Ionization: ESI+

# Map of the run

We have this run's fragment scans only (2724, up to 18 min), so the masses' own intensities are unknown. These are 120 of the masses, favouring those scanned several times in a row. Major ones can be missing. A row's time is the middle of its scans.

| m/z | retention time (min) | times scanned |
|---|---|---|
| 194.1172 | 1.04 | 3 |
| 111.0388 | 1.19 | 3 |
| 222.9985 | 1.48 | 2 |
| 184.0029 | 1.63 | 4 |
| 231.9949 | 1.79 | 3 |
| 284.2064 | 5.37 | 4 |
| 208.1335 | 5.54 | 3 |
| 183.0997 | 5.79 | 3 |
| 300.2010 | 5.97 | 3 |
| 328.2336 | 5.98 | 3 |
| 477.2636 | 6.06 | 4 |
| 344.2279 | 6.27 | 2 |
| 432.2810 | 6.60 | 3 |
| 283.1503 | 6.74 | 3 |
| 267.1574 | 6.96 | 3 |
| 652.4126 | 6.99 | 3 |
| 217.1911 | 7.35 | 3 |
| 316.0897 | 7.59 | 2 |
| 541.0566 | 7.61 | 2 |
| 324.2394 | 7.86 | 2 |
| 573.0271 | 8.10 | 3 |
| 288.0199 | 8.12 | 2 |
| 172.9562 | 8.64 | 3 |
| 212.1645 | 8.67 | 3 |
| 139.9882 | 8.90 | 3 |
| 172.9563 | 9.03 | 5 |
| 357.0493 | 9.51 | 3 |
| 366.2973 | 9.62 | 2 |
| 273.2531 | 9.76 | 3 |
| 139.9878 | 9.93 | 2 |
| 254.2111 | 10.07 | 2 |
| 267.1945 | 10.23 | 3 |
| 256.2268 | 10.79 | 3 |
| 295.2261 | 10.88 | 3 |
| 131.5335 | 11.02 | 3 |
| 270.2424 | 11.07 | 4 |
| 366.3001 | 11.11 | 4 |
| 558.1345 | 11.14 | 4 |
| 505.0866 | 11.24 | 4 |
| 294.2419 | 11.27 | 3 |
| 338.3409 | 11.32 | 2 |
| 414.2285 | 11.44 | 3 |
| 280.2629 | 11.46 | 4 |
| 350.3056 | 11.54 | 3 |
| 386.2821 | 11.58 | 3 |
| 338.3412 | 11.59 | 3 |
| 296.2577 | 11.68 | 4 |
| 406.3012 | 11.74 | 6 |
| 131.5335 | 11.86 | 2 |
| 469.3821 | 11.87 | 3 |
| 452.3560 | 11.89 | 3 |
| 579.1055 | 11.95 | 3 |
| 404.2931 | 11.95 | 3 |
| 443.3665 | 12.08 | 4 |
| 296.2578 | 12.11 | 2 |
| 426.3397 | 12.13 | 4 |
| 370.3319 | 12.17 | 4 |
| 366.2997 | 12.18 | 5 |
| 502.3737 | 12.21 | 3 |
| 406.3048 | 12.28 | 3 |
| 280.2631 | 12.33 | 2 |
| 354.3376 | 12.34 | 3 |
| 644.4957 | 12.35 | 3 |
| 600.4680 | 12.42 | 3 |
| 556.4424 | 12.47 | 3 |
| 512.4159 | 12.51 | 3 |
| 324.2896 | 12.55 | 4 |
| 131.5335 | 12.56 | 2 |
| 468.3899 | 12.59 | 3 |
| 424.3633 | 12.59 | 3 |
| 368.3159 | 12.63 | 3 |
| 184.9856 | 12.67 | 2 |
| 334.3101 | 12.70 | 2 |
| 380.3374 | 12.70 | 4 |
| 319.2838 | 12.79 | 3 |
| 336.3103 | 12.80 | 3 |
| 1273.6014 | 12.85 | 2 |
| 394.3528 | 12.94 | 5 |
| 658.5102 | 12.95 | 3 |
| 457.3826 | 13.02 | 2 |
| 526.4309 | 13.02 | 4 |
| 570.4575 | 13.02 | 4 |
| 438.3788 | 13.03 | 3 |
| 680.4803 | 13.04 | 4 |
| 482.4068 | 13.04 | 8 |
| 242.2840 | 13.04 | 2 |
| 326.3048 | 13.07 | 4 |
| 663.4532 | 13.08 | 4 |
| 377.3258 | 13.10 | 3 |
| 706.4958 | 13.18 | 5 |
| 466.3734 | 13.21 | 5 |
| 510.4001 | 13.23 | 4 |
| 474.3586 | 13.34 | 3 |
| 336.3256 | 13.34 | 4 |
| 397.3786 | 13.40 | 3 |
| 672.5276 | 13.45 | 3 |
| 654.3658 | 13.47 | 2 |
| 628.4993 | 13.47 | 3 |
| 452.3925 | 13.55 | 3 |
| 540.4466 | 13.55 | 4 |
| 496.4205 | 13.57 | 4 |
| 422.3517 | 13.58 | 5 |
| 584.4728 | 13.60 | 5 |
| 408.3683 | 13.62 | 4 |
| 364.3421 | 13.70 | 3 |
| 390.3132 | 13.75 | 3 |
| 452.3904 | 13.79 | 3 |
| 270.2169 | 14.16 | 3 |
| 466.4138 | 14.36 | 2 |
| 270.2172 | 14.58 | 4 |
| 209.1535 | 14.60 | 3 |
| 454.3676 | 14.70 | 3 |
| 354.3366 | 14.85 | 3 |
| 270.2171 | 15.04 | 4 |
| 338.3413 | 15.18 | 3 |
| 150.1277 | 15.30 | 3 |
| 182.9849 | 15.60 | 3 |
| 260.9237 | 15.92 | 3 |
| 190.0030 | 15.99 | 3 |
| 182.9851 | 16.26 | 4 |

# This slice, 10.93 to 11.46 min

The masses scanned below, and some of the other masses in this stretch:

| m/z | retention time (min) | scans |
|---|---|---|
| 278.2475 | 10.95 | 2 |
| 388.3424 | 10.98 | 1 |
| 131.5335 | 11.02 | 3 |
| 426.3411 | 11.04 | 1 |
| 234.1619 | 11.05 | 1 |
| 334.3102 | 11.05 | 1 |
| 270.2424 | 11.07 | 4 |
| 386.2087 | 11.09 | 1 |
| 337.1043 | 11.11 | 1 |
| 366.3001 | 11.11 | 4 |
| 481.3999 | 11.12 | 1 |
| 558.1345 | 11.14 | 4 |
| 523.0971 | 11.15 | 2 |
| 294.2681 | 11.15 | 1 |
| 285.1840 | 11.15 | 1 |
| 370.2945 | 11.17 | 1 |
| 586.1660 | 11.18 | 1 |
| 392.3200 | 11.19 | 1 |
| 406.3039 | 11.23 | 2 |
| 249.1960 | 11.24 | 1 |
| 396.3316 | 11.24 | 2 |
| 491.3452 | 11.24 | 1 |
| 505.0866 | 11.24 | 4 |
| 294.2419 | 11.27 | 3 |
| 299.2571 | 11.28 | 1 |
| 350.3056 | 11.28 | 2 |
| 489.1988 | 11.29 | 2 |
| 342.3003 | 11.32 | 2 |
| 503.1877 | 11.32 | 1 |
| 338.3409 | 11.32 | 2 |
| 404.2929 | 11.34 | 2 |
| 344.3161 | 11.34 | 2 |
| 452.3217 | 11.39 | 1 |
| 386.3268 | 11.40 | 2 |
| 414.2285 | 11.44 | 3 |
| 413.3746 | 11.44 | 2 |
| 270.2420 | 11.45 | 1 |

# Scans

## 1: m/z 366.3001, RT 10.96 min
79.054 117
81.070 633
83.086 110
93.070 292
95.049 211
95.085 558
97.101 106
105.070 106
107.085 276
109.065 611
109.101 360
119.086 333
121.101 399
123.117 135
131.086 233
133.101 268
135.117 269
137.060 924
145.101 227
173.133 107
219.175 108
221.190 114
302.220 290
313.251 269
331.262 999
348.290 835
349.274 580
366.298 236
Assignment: Composition C22H40NO3+; not identified further.
Peaks: m/z 366.298 C22H40NO3+ precursor; m/z 349.274 C22H37O3+ (NH3 lost); m/z 348.290 C22H38NO2+ (H2O lost); m/z 331.262 C22H35O2+ (H2O + NH3 lost); m/z 313.251 C22H33O+ (2 H2O + NH3 lost); m/z 221.190 C15H25O+ (C7H15NO2 lost); m/z 219.175 C15H23O+ (C7H17NO2 lost); m/z 173.133 C13H17+; m/z 145.101 C11H13+; m/z 137.060 C8H9O2+; m/z 135.117 C10H15+; m/z 133.101 C10H13+; m/z 131.086 C10H11+; m/z 123.117 C9H15+; m/z 121.101 C9H13+; m/z 119.086 C9H11+; m/z 109.101 C8H13+; m/z 109.065 C7H9O+; m/z 107.085 C8H11+; m/z 105.070 C8H9+; m/z 97.101 C7H13+; m/z 95.085 C7H11+; m/z 95.049 C6H7O+; m/z 93.070 C7H9+; m/z 83.086 C6H11+; m/z 81.070 C6H9+; m/z 79.054 C6H7+

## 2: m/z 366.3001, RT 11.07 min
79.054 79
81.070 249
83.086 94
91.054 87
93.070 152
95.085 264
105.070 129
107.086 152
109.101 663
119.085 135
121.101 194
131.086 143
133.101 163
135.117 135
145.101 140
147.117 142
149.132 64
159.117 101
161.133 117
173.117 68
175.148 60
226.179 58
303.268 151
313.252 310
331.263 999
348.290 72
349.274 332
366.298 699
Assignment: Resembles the [M+NH4]+ spectrum of Oxandrolone (CC12COC(=O)CC1CCC1C2CCC2(C)C1CCC2(C)O, m/z 324.2533); the precursor differs by +C3H6. So [M+NH4]+ of C22H36O3. The formula is firmer than the structure.
Peaks: m/z 366.298 C22H40NO3+ precursor; m/z 349.274 C22H37O3+ (NH3 lost); m/z 331.263 C22H35O2+ (H2O + NH3 lost); m/z 313.252 C22H33O+ (2 H2O + NH3 lost); m/z 175.148 C13H19+ (C9H21NO3 lost); m/z 161.133 C12H17+; m/z 159.117 C12H15+; m/z 149.132 C11H17+; m/z 147.117 C11H15+; m/z 135.117 C10H15+; m/z 133.101 C10H13+; m/z 121.101 C9H13+; m/z 119.085 C9H11+; m/z 109.101 C8H13+; m/z 107.086 C8H11+; m/z 105.070 C8H9+; m/z 95.085 C7H11+; m/z 93.070 C7H9+; m/z 81.070 C6H9+; m/z 79.054 C6H7+

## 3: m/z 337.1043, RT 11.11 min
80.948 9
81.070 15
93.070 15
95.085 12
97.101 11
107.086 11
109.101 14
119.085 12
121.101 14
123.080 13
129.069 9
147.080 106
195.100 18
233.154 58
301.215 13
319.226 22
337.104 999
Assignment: [M+Na]+ of C18H18O5, probably Diethylene glycol dibenzoate, O=C(OCCOCCOC(=O)c1ccccc1)c1ccccc1. This ion alone may not settle the call.
Peaks: m/z 337.104 C18H18NaO5+ precursor; m/z 147.080 C10H11O+ (C8H7NaO4 lost); m/z 129.069 C10H9+; m/z 123.080 C8H11O+; m/z 121.101 C9H13+; m/z 119.085 C9H11+; m/z 109.101 C8H13+; m/z 107.086 C8H11+; m/z 97.101 C7H13+; m/z 95.085 C7H11+; m/z 93.070 C7H9+; m/z 81.070 C6H9+

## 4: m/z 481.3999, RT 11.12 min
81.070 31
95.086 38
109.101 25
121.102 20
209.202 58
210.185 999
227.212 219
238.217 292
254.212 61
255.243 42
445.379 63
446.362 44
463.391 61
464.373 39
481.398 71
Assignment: Composition C28H53N2O4+; not identified further.
Peaks: m/z 481.398 C28H53N2O4+ precursor; m/z 463.391 C28H51N2O3+ (H2O lost); m/z 446.362 C28H48NO3+ (H2O + NH3 lost); m/z 445.379 C28H49N2O2+ (2 H2O lost); m/z 255.243 C15H31N2O+; m/z 254.212 C15H28NO2+; m/z 238.217 C15H28NO+; m/z 227.212 C13H27N2O+; m/z 210.185 C13H24NO+; m/z 209.202 C13H25N2+

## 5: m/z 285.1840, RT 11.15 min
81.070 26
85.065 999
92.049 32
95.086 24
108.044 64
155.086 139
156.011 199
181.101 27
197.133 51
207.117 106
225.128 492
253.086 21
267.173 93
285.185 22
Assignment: Composition C19H25O2+; not identified further.
Peaks: m/z 285.185 C19H25O2+ precursor; m/z 267.173 C19H23O+ (H2O lost); m/z 225.128 C16H17O+ (C3H8O lost); m/z 207.117 C16H15+; m/z 197.133 C15H17+ (C4H8O2 lost); m/z 155.086 C12H11+ (C7H14O2 lost); m/z 85.065 C5H9O+

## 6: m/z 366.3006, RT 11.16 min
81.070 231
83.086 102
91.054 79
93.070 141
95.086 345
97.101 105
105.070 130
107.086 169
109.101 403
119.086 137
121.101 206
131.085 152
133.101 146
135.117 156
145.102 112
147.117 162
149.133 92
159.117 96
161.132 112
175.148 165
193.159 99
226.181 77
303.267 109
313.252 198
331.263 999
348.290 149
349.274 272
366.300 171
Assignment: Composition C22H40NO3+; not identified further.
Peaks: m/z 366.300 C22H40NO3+ precursor; m/z 349.274 C22H37O3+ (NH3 lost); m/z 348.290 C22H38NO2+ (H2O lost); m/z 331.263 C22H35O2+ (H2O + NH3 lost); m/z 313.252 C22H33O+ (2 H2O + NH3 lost); m/z 303.267 C21H35O+ (CH5NO2 lost); m/z 226.181 C13H24NO2+ (C9H16O lost); m/z 193.159 C13H21O+ (C9H19NO2 lost); m/z 175.148 C13H19+ (C9H21NO3 lost); m/z 161.132 C12H17+; m/z 159.117 C12H15+; m/z 149.133 C11H17+; m/z 147.117 C11H15+; m/z 145.102 C11H13+; m/z 135.117 C10H15+; m/z 133.101 C10H13+; m/z 131.085 C10H11+; m/z 121.101 C9H13+; m/z 119.086 C9H11+; m/z 109.101 C8H13+; m/z 107.086 C8H11+; m/z 105.070 C8H9+; m/z 97.101 C7H13+; m/z 95.086 C7H11+; m/z 93.070 C7H9+; m/z 91.054 C7H7+; m/z 83.086 C6H11+; m/z 81.070 C6H9+

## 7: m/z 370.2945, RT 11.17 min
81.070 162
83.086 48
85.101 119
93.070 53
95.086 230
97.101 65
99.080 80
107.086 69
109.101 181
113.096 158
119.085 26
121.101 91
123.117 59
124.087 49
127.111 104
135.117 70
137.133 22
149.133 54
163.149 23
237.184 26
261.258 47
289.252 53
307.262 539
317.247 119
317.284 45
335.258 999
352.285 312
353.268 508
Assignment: Composition C21H40NO4+; not identified further.
Peaks: m/z 353.268 C21H37O4+ (NH3 lost); m/z 352.285 C21H38NO3+ (H2O lost); m/z 335.258 C21H35O3+ (H2O + NH3 lost); m/z 317.247 C21H33O2+ (2 H2O + NH3 lost); m/z 307.262 C20H35O2+ (CH5NO2 lost); m/z 289.252 C20H33O+; m/z 261.258 C19H33+ (C2H7NO4 lost); m/z 149.133 C11H17+; m/z 135.117 C10H15+; m/z 127.111 C8H15O+; m/z 123.117 C9H15+; m/z 121.101 C9H13+; m/z 113.096 C7H13O+; m/z 109.101 C8H13+; m/z 107.086 C8H11+; m/z 99.080 C6H11O+; m/z 97.101 C7H13+; m/z 95.086 C7H11+; m/z 93.070 C7H9+; m/z 85.101 C6H13+; m/z 83.086 C6H11+; m/z 81.070 C6H9+

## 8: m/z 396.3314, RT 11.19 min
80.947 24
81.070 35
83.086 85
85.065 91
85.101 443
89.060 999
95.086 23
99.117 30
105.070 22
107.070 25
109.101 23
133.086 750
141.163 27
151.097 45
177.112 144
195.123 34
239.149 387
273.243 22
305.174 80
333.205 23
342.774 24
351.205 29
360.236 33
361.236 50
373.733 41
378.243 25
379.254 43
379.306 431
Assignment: C20H46NO6+; most likely C20H42O6 as [M+NH4]+. No structure assigned. Class: Organooxygen compounds.
Chance of each structure for C20H42O6 [M+NH4]+: 2-[2-[2-[2-(2-decoxyethoxy)ethoxy]ethoxy]ethoxy]ethanol, CCCCCCCCCCOCCOCCOCCOCCOCCO: 0.52; CCCCC(C)CCCCOCCOCCOCCOCCOCCO: 0.06; CCCCCCC(C)CCOCCOCCOCCOCCOCCO: 0.05; CC(C)CCCCCCCOCCOCCOCCOCCOCCO: 0.04; CCCCCC(C)CCCOCCOCCOCCOCCOCCO: 0.04; something else: 0.29
Peaks: m/z 379.306 C20H43O6+ (NH3 lost); m/z 239.149 C10H23O6+ (C10H23N lost); m/z 177.112 C8H17O4+; m/z 151.097 C6H15O4+; m/z 133.086 C6H13O3+; m/z 89.060 C4H9O2+; m/z 85.101 C6H13+; m/z 85.065 C5H9O+; m/z 83.086 C6H11+

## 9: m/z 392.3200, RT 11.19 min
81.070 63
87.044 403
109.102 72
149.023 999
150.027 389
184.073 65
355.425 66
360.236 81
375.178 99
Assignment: Small ions: 109.102 C8H13+, 87.044 C4H7O2+, 81.070 C6H9+. Formula: undetermined. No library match.

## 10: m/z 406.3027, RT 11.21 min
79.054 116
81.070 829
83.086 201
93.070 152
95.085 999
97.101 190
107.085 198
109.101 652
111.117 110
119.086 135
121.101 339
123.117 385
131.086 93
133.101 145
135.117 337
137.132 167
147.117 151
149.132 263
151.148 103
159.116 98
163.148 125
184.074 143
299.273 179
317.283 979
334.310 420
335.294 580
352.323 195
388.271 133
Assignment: Small ions: 163.148 C12H19+, 159.116 C12H15+, 151.148 C11H19+, 149.132 C11H17+, 147.117 C11H15+, 137.132 C10H17+, 135.117 C10H15+, 133.101 C10H13+, 131.086 C10H11+, 123.117 C9H15+, 121.101 C9H13+, 119.086 C9H11+, 111.117 C8H15+, 109.101 C8H13+, 107.085 C8H11+, 97.101 C7H13+, 95.085 C7H11+, 93.070 C7H9+, 83.086 C6H11+, 81.070 C6H9+, 79.054 C6H7+. Formula: undetermined. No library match.

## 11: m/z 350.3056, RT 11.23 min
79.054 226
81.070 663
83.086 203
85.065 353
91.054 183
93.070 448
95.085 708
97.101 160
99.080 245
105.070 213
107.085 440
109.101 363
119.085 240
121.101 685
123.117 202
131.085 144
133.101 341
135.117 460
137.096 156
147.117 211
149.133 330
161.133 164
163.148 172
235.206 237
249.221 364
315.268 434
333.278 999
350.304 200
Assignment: Composition C22H40NO2+; not identified further.
Peaks: m/z 350.304 C22H40NO2+ precursor; m/z 333.278 C22H37O2+ (NH3 lost); m/z 315.268 C22H35O+ (H2O + NH3 lost); m/z 249.221 C17H29O+ (C5H11NO lost); m/z 235.206 C16H27O+ (C6H13NO lost); m/z 163.148 C12H19+ (C10H21NO2 lost); m/z 161.133 C12H17+ (C10H23NO2 lost); m/z 149.133 C11H17+; m/z 147.117 C11H15+; m/z 137.096 C9H13O+; m/z 135.117 C10H15+; m/z 133.101 C10H13+; m/z 131.085 C10H11+; m/z 123.117 C9H15+; m/z 121.101 C9H13+; m/z 119.085 C9H11+; m/z 109.101 C8H13+; m/z 107.085 C8H11+; m/z 105.070 C8H9+; m/z 99.080 C6H11O+; m/z 97.101 C7H13+; m/z 95.085 C7H11+; m/z 93.070 C7H9+; m/z 91.054 C7H7+; m/z 85.065 C5H9O+; m/z 83.086 C6H11+; m/z 81.070 C6H9+; m/z 79.054 C6H7+

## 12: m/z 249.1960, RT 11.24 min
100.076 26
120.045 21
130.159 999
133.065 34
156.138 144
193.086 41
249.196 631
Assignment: C15H25N2O+; most likely C15H24N2O as [M+H]+. No structure assigned.
Chance of each structure for C15H24N2O [M+H]+: 1,1-dibutyl-3-phenylurea, CCCCN(CCCC)C(=O)Nc1ccccc1: 0.46; CC(C)CN(CC(C)C)C(=O)Nc1ccccc1: 0.11; something else: 0.43
Peaks: m/z 249.196 C15H25N2O+ precursor; m/z 156.138 C9H18NO+ (C6H7N lost); m/z 130.159 C8H20N+ (C7H5NO lost)

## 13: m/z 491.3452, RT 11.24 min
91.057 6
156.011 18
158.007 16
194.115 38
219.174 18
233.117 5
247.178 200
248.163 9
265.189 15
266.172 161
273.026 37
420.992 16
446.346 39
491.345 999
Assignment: C26H48N2NaO5+; most likely C26H48N2O5 as [M+Na]+. No structure assigned.
Peaks: m/z 491.345 C26H48N2NaO5+ precursor; m/z 266.172 C13H25NNaO3+; m/z 265.189 C13H26N2NaO2+; m/z 248.163 C13H23NNaO2+; m/z 247.178 C13H24N2NaO+; m/z 219.174 C15H23O+; m/z 194.115 C9H17NNaO2+; m/z 158.007 C3H5NNaO5+

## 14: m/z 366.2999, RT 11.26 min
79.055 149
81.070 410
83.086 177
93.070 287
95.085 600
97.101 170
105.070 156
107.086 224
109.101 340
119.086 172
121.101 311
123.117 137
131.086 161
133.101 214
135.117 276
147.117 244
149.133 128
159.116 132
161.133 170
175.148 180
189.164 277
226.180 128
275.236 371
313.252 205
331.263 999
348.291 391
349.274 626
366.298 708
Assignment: Composition C22H40NO3+; not identified further.
Peaks: m/z 366.298 C22H40NO3+ precursor; m/z 349.274 C22H37O3+ (NH3 lost); m/z 348.291 C22H38NO2+ (H2O lost); m/z 331.263 C22H35O2+ (H2O + NH3 lost); m/z 313.252 C22H33O+ (2 H2O + NH3 lost); m/z 275.236 C19H31O+ (C3H9NO2 lost); m/z 226.180 C13H24NO2+ (C9H16O lost); m/z 189.164 C14H21+ (C8H19NO3 lost); m/z 175.148 C13H19+ (C9H21NO3 lost); m/z 161.133 C12H17+; m/z 159.116 C12H15+; m/z 149.133 C11H17+; m/z 147.117 C11H15+; m/z 135.117 C10H15+; m/z 133.101 C10H13+; m/z 131.086 C10H11+; m/z 123.117 C9H15+; m/z 121.101 C9H13+; m/z 119.086 C9H11+; m/z 109.101 C8H13+; m/z 107.086 C8H11+; m/z 105.070 C8H9+; m/z 97.101 C7H13+; m/z 95.085 C7H11+; m/z 93.070 C7H9+; m/z 83.086 C6H11+; m/z 81.070 C6H9+; m/z 79.055 C6H7+

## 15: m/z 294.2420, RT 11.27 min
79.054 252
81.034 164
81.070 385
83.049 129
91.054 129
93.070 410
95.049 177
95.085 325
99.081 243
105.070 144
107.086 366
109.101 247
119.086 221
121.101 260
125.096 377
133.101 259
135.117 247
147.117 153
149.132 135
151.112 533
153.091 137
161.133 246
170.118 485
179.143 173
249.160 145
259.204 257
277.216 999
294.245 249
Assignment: Composition C18H32NO2+; not identified further.
Peaks: m/z 294.245 C18H32NO2+ precursor; m/z 277.216 C18H29O2+ (NH3 lost); m/z 259.204 C18H27O+ (H2O + NH3 lost); m/z 179.143 C12H19O+ (C6H13NO lost); m/z 170.118 C9H16NO2+ (C9H16 lost); m/z 161.133 C12H17+ (C6H15NO2 lost); m/z 153.091 C9H13O2+ (C9H19N lost); m/z 151.112 C10H15O+ (C8H17NO lost); m/z 149.132 C11H17+ (C7H15NO2 lost); m/z 147.117 C11H15+ (C7H17NO2 lost); m/z 135.117 C10H15+ (C8H17NO2 lost); m/z 133.101 C10H13+ (C8H19NO2 lost); m/z 125.096 C8H13O+ (C10H19NO lost); m/z 121.101 C9H13+ (C9H19NO2 lost); m/z 119.086 C9H11+ (C9H21NO2 lost); m/z 109.101 C8H13+ (C10H19NO2 lost); m/z 107.086 C8H11+ (C10H21NO2 lost); m/z 105.070 C8H9+ (C10H23NO2 lost); m/z 99.081 C6H11O+ (C12H21NO lost); m/z 95.085 C7H11+ (C11H21NO2 lost); m/z 95.049 C6H7O+ (C12H25NO lost); m/z 93.070 C7H9+; m/z 91.054 C7H7+; m/z 83.049 C5H7O+; m/z 81.070 C6H9+; m/z 81.034 C5H5O+; m/z 79.054 C6H7+

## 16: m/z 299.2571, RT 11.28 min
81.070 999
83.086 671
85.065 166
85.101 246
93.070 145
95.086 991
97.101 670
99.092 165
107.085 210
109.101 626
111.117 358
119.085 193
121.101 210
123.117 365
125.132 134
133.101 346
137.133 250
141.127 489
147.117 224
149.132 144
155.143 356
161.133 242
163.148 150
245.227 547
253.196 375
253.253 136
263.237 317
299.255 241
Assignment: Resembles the [M+H]+ spectrum of FA 18:2 (m/z 281.2475); the precursor differs by +H2O. Ion formula C18H35O3+. Most simply water added: a hydrated form, or a less dehydrated ion of the same compound, position undetermined. The formula is firmer than the structure.
Peaks: m/z 299.255 C18H35O3+ precursor; m/z 263.237 C18H31O+ (2 H2O lost); m/z 245.227 C18H29+ (3 H2O lost); m/z 163.148 C12H19+; m/z 161.133 C12H17+; m/z 155.143 C10H19O+ (C8H16O2 lost); m/z 149.132 C11H17+; m/z 147.117 C11H15+; m/z 141.127 C9H17O+ (C9H18O2 lost); m/z 137.133 C10H17+ (C8H18O3 lost); m/z 133.101 C10H13+; m/z 125.132 C9H17+ (C9H18O3 lost); m/z 123.117 C9H15+ (C9H20O3 lost); m/z 121.101 C9H13+; m/z 119.085 C9H11+; m/z 111.117 C8H15+ (C10H20O3 lost); m/z 109.101 C8H13+ (C10H22O3 lost); m/z 107.085 C8H11+; m/z 97.101 C7H13+; m/z 95.086 C7H11+; m/z 93.070 C7H9+; m/z 85.101 C6H13+; m/z 85.065 C5H9O+; m/z 83.086 C6H11+; m/z 81.070 C6H9+

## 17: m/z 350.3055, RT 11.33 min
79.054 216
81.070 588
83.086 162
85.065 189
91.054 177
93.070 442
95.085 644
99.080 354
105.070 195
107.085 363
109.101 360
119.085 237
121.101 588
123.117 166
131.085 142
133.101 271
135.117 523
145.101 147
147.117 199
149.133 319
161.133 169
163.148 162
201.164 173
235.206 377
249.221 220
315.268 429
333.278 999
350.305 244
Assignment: Composition C22H40NO2+; not identified further.
Peaks: m/z 350.305 C22H40NO2+ precursor; m/z 333.278 C22H37O2+ (NH3 lost); m/z 315.268 C22H35O+ (H2O + NH3 lost); m/z 249.221 C17H29O+ (C5H11NO lost); m/z 235.206 C16H27O+ (C6H13NO lost); m/z 163.148 C12H19+ (C10H21NO2 lost); m/z 161.133 C12H17+ (C10H23NO2 lost); m/z 149.133 C11H17+; m/z 147.117 C11H15+; m/z 145.101 C11H13+; m/z 135.117 C10H15+; m/z 133.101 C10H13+; m/z 131.085 C10H11+; m/z 123.117 C9H15+; m/z 121.101 C9H13+; m/z 119.085 C9H11+; m/z 109.101 C8H13+; m/z 107.085 C8H11+; m/z 105.070 C8H9+; m/z 99.080 C6H11O+; m/z 95.085 C7H11+; m/z 93.070 C7H9+; m/z 91.054 C7H7+; m/z 85.065 C5H9O+; m/z 83.086 C6H11+; m/z 81.070 C6H9+; m/z 79.054 C6H7+

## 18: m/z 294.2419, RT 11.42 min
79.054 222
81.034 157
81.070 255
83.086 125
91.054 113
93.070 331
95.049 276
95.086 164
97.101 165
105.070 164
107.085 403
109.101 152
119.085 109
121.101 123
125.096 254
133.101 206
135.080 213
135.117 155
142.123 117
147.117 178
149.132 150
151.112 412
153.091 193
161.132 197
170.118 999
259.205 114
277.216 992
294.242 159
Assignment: Composition C18H32NO2+; not identified further.
Peaks: m/z 294.242 C18H32NO2+ precursor; m/z 277.216 C18H29O2+ (NH3 lost); m/z 259.205 C18H27O+ (H2O + NH3 lost); m/z 170.118 C9H16NO2+ (C9H16 lost); m/z 161.132 C12H17+ (C6H15NO2 lost); m/z 153.091 C9H13O2+ (C9H19N lost); m/z 151.112 C10H15O+ (C8H17NO lost); m/z 149.132 C11H17+ (C7H15NO2 lost); m/z 147.117 C11H15+ (C7H17NO2 lost); m/z 142.123 C8H16NO+ (C10H16O lost); m/z 135.117 C10H15+ (C8H17NO2 lost); m/z 135.080 C9H11O+ (C9H21NO lost); m/z 133.101 C10H13+ (C8H19NO2 lost); m/z 125.096 C8H13O+ (C10H19NO lost); m/z 121.101 C9H13+ (C9H19NO2 lost); m/z 119.085 C9H11+ (C9H21NO2 lost); m/z 109.101 C8H13+ (C10H19NO2 lost); m/z 107.085 C8H11+ (C10H21NO2 lost); m/z 105.070 C8H9+ (C10H23NO2 lost); m/z 97.101 C7H13+ (C11H19NO2 lost); m/z 95.086 C7H11+ (C11H21NO2 lost); m/z 95.049 C6H7O+ (C12H25NO lost); m/z 93.070 C7H9+; m/z 91.054 C7H7+; m/z 83.086 C6H11+; m/z 81.070 C6H9+; m/z 81.034 C5H5O+; m/z 79.054 C6H7+

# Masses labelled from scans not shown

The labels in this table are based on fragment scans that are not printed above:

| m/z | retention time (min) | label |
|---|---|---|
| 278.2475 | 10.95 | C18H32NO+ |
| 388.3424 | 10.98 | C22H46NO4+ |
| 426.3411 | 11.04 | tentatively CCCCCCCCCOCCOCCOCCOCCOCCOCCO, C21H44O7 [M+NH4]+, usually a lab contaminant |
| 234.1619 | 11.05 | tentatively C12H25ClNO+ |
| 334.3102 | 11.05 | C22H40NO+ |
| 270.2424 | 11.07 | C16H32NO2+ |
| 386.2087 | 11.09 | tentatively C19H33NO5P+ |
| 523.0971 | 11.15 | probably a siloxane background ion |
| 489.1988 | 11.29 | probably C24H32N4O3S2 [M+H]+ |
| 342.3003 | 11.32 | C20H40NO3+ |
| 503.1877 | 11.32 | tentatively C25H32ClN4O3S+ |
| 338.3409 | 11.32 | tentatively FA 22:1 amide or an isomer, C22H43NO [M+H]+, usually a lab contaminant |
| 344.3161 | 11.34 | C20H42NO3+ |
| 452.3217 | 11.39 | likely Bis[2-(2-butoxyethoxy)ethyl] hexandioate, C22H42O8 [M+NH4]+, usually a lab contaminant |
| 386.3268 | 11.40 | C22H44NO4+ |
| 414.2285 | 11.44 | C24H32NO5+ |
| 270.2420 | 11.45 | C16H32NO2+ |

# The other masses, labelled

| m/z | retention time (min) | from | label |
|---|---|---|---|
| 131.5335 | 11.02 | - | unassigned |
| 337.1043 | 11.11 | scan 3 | likely Diethylene glycol dibenzoate, C18H18O5 [M+Na]+, usually a lab contaminant |
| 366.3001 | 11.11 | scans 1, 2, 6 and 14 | probably C22H36O3 [M+NH4]+ |
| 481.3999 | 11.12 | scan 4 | C28H53N2O4+ |
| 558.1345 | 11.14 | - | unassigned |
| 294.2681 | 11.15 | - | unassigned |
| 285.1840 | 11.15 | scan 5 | C19H25O2+ |
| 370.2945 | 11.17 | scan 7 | C21H40NO4+ |
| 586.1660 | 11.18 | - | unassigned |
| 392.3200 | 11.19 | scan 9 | unassigned |
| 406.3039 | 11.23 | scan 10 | unassigned |
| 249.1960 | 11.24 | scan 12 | probably C15H24N2O [M+H]+ |
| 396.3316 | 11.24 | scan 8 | probably C20H42O6 [M+NH4]+ |
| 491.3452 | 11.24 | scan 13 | probably C26H48N2O5 [M+Na]+ |
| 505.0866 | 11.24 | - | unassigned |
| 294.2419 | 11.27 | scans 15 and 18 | C18H32NO2+ |
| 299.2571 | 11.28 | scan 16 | C18H35O3+ |
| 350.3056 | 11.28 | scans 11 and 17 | C22H40NO2+ |
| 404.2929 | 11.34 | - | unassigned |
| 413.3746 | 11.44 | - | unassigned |